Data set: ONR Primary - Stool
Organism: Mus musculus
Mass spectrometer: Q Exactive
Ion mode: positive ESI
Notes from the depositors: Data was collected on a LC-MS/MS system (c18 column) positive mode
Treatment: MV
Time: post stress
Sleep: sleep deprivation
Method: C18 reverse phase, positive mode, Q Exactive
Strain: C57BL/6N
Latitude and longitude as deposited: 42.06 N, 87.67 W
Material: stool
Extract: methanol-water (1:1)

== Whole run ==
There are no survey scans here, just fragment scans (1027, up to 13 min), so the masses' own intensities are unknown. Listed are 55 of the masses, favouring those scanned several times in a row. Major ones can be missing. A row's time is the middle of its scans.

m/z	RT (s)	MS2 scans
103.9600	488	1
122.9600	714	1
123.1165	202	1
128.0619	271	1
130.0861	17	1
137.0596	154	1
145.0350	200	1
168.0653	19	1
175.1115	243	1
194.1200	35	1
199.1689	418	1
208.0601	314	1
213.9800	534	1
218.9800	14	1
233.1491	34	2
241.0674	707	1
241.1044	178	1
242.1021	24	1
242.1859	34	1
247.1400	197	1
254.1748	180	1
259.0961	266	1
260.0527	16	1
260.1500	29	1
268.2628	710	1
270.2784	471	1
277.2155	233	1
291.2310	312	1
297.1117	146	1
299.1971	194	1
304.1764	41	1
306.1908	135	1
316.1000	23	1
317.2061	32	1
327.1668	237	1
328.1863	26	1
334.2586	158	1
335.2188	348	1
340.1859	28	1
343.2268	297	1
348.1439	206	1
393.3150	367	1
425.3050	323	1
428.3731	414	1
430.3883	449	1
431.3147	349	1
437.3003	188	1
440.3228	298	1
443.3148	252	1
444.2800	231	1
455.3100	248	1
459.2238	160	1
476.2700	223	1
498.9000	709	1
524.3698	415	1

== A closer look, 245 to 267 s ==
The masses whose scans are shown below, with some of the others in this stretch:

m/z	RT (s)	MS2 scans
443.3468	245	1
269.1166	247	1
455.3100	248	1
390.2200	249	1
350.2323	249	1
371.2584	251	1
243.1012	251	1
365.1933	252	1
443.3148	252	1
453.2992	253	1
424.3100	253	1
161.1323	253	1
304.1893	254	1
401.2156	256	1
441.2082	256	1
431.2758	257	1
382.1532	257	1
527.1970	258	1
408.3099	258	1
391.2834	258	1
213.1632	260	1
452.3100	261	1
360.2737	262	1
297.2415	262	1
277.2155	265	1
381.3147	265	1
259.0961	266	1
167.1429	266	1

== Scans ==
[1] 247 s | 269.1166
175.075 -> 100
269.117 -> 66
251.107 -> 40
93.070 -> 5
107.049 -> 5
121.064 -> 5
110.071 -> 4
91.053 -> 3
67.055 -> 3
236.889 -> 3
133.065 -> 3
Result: Composition C17H17O3+; not identified further.
Peak assignments:
  93.070 C7H9+
  107.049 C7H7O+
  121.064 C8H9O+
  175.075 C11H11O2+ (C6H6O lost)
  251.107 C17H15O2+ (H2O lost)
  269.117 C17H17O3+ (precursor)

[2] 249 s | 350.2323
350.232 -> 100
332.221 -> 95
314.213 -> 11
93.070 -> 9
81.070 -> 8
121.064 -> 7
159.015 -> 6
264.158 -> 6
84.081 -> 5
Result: Composition C20H32NO4+; not identified further.
Peak assignments:
  81.070 C6H9+
  84.081 C5H10N+
  93.070 C7H9+
  121.064 C8H9O+
  264.158 C15H22NO3+ (C5H10O lost)
  332.221 C20H30NO3+ (H2O lost)
  350.232 C20H32NO4+ (precursor)

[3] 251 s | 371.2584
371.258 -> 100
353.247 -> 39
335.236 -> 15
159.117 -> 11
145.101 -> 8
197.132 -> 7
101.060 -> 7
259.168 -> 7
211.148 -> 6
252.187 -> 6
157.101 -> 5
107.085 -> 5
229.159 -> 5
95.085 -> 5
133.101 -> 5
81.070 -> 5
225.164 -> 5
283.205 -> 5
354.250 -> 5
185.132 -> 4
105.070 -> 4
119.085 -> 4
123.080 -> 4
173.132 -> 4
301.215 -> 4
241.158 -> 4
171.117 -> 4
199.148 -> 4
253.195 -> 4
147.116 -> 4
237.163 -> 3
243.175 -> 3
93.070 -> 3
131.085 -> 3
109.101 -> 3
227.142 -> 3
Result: Composition C24H35O3+; not identified further. Class: Steroids and steroid derivatives.
Peak assignments:
  81.070 C6H9+
  93.070 C7H9+
  95.085 C7H11+
  101.060 C5H9O2+
  105.070 C8H9+
  107.085 C8H11+
  109.101 C8H13+
  119.085 C9H11+
  123.080 C8H11O+
  131.085 C10H11+
  133.101 C10H13+
  145.101 C11H13+
  147.116 C11H15+
  157.101 C12H13+
  159.117 C12H15+
  171.117 C13H15+
  173.132 C13H17+
  185.132 C14H17+
  197.132 C15H17+
  199.148 C15H19+
  211.148 C16H19+
  225.164 C17H21+
  227.142 C16H19O+
  229.159 C16H21O+
  237.163 C18H21+
  241.158 C17H21O+
  243.175 C17H23O+
  252.187 C19H24+•
  253.195 C19H25+
  259.168 C17H23O2+
  283.205 C20H27O+ (C4H8O2 lost)
  301.215 C20H29O2+ (C4H6O lost)
  335.236 C24H31O+ (2 H2O lost)
  353.247 C24H33O2+ (H2O lost)
  371.258 C24H35O3+ (precursor)

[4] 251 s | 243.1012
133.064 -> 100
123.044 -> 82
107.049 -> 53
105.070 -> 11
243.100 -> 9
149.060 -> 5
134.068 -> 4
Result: Equol, C15H14O3, [M+H]+, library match (level 2). SMILES Oc1ccc(C2COc3cc(O)ccc3C2)cc1 Stereochemistry is not determined. Belongs to Phenylpropanoids and polyketides > Isoflavonoids.
Peak assignments:
  105.070 C8H9+
  107.049 C7H7O+ hydroxybenzyl
  123.044 C7H7O2+
  133.064 C9H9O+
  149.060 C9H9O2+ (C6H6O lost)
  243.100 C15H15O3+ (precursor)

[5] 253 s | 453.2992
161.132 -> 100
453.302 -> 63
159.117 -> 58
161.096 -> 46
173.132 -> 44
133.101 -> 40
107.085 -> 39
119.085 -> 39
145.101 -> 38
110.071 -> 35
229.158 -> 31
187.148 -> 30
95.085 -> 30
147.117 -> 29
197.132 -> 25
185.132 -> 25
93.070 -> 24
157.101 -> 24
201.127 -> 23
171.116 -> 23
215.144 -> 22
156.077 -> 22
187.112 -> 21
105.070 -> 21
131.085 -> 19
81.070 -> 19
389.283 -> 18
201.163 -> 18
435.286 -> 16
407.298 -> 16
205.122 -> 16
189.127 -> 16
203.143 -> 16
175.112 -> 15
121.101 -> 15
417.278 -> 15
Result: Composition C29H41O4+; not identified further.
Peak assignments:
  81.070 C6H9+
  93.070 C7H9+
  95.085 C7H11+
  105.070 C8H9+
  107.085 C8H11+
  119.085 C9H11+
  121.101 C9H13+
  131.085 C10H11+
  133.101 C10H13+
  145.101 C11H13+
  147.117 C11H15+
  157.101 C12H13+
  159.117 C12H15+
  161.096 C11H13O+
  161.132 C12H17+
  171.116 C13H15+
  173.132 C13H17+
  175.112 C12H15O+
  185.132 C14H17+
  187.112 C13H15O+
  187.148 C14H19+
  189.127 C13H17O+
  197.132 C15H17+
  201.127 C14H17O+
  201.163 C15H21+
  203.143 C14H19O+
  205.122 C13H17O2+
  215.144 C15H19O+
  229.158 C16H21O+
  389.283 C28H37O+ (CH2O2 + H2O lost)
  417.278 C29H37O2+ (2 H2O lost)
  453.302 C29H41O4+ (precursor)

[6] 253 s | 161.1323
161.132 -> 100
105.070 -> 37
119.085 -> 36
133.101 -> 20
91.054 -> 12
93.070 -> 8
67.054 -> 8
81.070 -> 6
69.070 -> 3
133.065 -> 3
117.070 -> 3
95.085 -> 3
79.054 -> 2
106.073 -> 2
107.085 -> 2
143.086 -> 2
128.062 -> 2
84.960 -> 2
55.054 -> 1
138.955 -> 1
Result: Composition C12H17+; not identified further.
Peak assignments:
  67.054 C5H7+ (C7H10 lost)
  69.070 C5H9+ (C7H8 lost)
  79.054 C6H7+ (C6H10 lost)
  81.070 C6H9+ (C6H8 lost)
  91.054 C7H7+ (C5H10 lost)
  93.070 C7H9+ (C5H8 lost)
  95.085 C7H11+ (C5H6 lost)
  105.070 C8H9+ (C4H8 lost)
  107.085 C8H11+ (C4H6 lost)
  117.070 C9H9+ (C3H8 lost)
  119.085 C9H11+ (C3H6 lost)
  133.101 C10H13+ (C2H4 lost)
  161.132 C12H17+ (precursor)

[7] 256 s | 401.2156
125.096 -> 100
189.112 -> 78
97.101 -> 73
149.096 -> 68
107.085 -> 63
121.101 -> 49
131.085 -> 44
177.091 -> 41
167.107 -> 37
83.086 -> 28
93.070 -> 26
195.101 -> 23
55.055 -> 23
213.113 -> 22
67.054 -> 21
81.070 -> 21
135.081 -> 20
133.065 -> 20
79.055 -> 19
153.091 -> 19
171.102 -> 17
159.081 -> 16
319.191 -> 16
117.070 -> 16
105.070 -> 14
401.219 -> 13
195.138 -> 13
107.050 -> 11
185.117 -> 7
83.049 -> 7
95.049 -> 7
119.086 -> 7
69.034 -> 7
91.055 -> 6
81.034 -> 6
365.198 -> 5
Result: C20H33O8+; most likely C20H32O8 as [M+H]+. No structure assigned.
Peak assignments:
  55.055 C4H7+
  67.054 C5H7+
  69.034 C4H5O+
  79.055 C6H7+
  81.034 C5H5O+
  81.070 C6H9+
  83.049 C5H7O+
  83.086 C6H11+
  91.055 C7H7+
  93.070 C7H9+
  95.049 C6H7O+
  97.101 C7H13+
  105.070 C8H9+
  107.050 C7H7O+
  107.085 C8H11+
  117.070 C9H9+
  119.086 C9H11+
  121.101 C9H13+
  125.096 C8H13O+
  131.085 C10H11+
  133.065 C9H9O+
  135.081 C9H11O+
  149.096 C10H13O+
  153.091 C9H13O2+
  159.081 C11H11O+
  167.107 C10H15O2+
  171.102 C9H15O3+
  177.091 C11H13O2+
  185.117 C10H17O3+
  189.112 C9H17O4+
  195.101 C11H15O3+
  195.138 C12H19O2+
  319.191 C19H27O4+
  401.219 C20H33O8+ (precursor)

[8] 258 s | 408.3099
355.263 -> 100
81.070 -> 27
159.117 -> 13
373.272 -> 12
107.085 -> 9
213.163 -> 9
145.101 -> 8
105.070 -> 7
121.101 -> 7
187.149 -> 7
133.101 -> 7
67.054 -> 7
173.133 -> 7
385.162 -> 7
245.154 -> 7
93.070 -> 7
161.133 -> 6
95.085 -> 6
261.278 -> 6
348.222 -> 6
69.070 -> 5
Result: Composition C24H42NO4+; not identified further. Class: Steroids and steroid derivatives.
Peak assignments:
  67.054 C5H7+
  69.070 C5H9+
  81.070 C6H9+
  93.070 C7H9+
  95.085 C7H11+
  105.070 C8H9+
  107.085 C8H11+
  121.101 C9H13+
  133.101 C10H13+
  145.101 C11H13+
  159.117 C12H15+
  161.133 C12H17+
  173.133 C13H17+
  213.163 C16H21+
  355.263 C24H35O2+ (2 H2O + NH3 lost)
  373.272 C24H37O3+ (H2O + NH3 lost)
Candidates for C24H38O4 [M+NH4]+, with the chance of each:
  37% Apocholic acid, CC(CCC(=O)O)C1CCC2=C3CCC4CC(O)CCC4(C)C3CC(O)C21C
  7% 7alpha-hydroxy-3-oxo-5beta-cholan-24-oate, CC(CCC(=O)O)C1CCC2C3C(O)CC4CC(=O)CCC4(C)C3CCC12C
  56% not listed

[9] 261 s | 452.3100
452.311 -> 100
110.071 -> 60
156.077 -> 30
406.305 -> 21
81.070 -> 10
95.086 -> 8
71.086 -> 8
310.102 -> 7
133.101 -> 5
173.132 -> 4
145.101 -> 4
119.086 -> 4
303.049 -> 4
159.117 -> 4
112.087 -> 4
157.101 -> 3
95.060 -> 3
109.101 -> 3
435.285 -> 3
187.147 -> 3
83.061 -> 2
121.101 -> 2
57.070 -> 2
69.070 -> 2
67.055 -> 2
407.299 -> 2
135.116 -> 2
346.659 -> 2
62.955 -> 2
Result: C24H42N3O5+; most likely C24H41N3O5 as [M+H]+. No structure assigned. Class: Carboxylic acids and derivatives.
Peak assignments:
  57.070 C4H9+
  71.086 C5H11+
  81.070 C6H9+
  83.061 C4H7N2+
  95.060 C5H7N2+
  95.086 C7H11+
  109.101 C8H13+
  110.071 C5H8N3+
  112.087 C5H10N3+
  119.086 C9H11+
  121.101 C9H13+
  133.101 C10H13+
  145.101 C11H13+
  156.077 C6H10N3O2+
  157.101 C12H13+
  159.117 C12H15+
  173.132 C13H17+
  187.147 C14H19+
  406.305 C23H40N3O3+ (CH2O2 lost)
  435.285 C24H39N2O5+ (NH3 lost)
  452.311 C24H42N3O5+ (precursor)
Candidates for C24H41N3O5 [M+H]+, with the chance of each:
  12% O=C(O)CCCCCCCCCCCCCCCCC(=O)NC(Cc1cnc[nH]1)C(=O)O (in silico)
  4% O=C(CCCCCCCC1OC1CCCCCCCCO)NC(Cc1cnc[nH]1)C(=O)O (in silico)
  84% not listed

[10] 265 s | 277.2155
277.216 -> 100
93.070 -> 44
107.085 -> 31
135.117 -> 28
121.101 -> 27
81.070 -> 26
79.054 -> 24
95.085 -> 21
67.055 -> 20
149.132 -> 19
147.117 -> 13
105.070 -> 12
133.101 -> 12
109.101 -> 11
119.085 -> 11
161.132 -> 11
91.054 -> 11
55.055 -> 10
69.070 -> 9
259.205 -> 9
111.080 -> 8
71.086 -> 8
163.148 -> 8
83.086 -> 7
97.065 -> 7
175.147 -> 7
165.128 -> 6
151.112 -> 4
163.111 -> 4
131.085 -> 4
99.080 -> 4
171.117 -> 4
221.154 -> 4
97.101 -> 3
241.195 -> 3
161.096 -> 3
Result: Composition C18H29O2+; not identified further.
Peak assignments:
  55.055 C4H7+
  67.055 C5H7+
  69.070 C5H9+
  71.086 C5H11+
  79.054 C6H7+
  81.070 C6H9+
  83.086 C6H11+
  91.054 C7H7+
  93.070 C7H9+
  95.085 C7H11+
  97.065 C6H9O+
  97.101 C7H13+
  99.080 C6H11O+
  105.070 C8H9+
  107.085 C8H11+
  109.101 C8H13+
  111.080 C7H11O+
  119.085 C9H11+
  121.101 C9H13+
  131.085 C10H11+
  133.101 C10H13+
  135.117 C10H15+
  147.117 C11H15+
  149.132 C11H17+
  151.112 C10H15O+
  161.096 C11H13O+
  161.132 C12H17+
  163.111 C11H15O+
  163.148 C12H19+
  175.147 C13H19+
  221.154 C14H21O2+ (C4H8 lost)
  241.195 C18H25+ (2 H2O lost)
  259.205 C18H27O+ (H2O lost)
  277.216 C18H29O2+ (precursor)

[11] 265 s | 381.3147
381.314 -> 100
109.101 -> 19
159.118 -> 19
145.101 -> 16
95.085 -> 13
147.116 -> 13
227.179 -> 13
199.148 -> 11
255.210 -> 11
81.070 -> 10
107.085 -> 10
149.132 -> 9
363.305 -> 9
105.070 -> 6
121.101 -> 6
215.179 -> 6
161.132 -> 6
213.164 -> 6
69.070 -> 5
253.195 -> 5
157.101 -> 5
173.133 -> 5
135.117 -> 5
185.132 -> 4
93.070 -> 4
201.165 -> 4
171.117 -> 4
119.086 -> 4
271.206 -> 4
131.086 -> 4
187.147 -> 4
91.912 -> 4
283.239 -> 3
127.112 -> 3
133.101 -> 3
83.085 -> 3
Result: Composition C27H41O+; not identified further. Class: Steroids and steroid derivatives.
Peak assignments:
  69.070 C5H9+
  81.070 C6H9+
  83.085 C6H11+
  93.070 C7H9+
  95.085 C7H11+
  105.070 C8H9+
  107.085 C8H11+
  109.101 C8H13+
  119.086 C9H11+
  121.101 C9H13+
  127.112 C8H15O+
  131.086 C10H11+
  133.101 C10H13+
  135.117 C10H15+
  145.101 C11H13+
  147.116 C11H15+
  149.132 C11H17+
  157.101 C12H13+
  159.118 C12H15+
  161.132 C12H17+
  171.117 C13H15+
  173.133 C13H17+
  185.132 C14H17+
  187.147 C14H19+
  199.148 C15H19+
  213.164 C16H21+
  215.179 C16H23+
  227.179 C17H23+
  253.195 C19H25+
  255.210 C19H27+
  271.206 C19H27O+
  363.305 C27H39+ (H2O lost)
  381.314 C27H41O+ (precursor)
Candidates, with the chance of each:
  7% Secalciferol, C=C1CCC(O)CC1=CC=C1CCCC2(C)C1CCC2C(C)CCC(O)C(C)(C)O as [M+H-2H2O]+
  6% C=C(C)C=CC=C(C)C1=CCC2C3CCC4CC(O)CCC4(C)C3CCC12C as [M+H]+
  87% not listed

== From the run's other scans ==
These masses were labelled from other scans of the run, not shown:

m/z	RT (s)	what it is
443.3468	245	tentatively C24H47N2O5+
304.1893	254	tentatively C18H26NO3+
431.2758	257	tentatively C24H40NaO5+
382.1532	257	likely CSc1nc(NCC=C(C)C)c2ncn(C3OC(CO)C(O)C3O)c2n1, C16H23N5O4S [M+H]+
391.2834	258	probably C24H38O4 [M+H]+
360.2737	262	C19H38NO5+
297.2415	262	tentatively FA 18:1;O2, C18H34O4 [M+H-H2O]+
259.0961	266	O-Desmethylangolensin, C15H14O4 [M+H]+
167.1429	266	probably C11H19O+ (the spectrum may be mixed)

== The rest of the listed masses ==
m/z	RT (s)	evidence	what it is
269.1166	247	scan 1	C17H17O3+
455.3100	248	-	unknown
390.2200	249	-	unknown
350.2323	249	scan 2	C20H32NO4+
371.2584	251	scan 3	C24H35O3+
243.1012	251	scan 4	putatively Equol, C15H14O3 [M+H]+
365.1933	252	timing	probably [M+H-2H2O]+ of the molecule that gives 401.2156 (C20H32O8)
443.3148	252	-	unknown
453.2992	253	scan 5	C29H41O4+
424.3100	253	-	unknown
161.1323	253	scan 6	C12H17+
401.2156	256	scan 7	probably C20H32O8 [M+H]+
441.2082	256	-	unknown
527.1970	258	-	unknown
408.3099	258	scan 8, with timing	probably [M+NH4]+ of the molecule that gives 391.2834 (C24H38O4)
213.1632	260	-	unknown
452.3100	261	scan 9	probably C24H41N3O5 [M+H]+
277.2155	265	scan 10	C18H29O2+
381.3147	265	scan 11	C27H41O+

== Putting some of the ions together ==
- At 256 s, 2 masses probably come from one molecule, C20H32O8: 401.2156 [M+H]+ and 365.1933 [M+H-2H2O]+.
- At 258 s, 2 masses probably come from one molecule, C24H38O4: 391.2834 [M+H]+ and 408.3099 [M+NH4]+.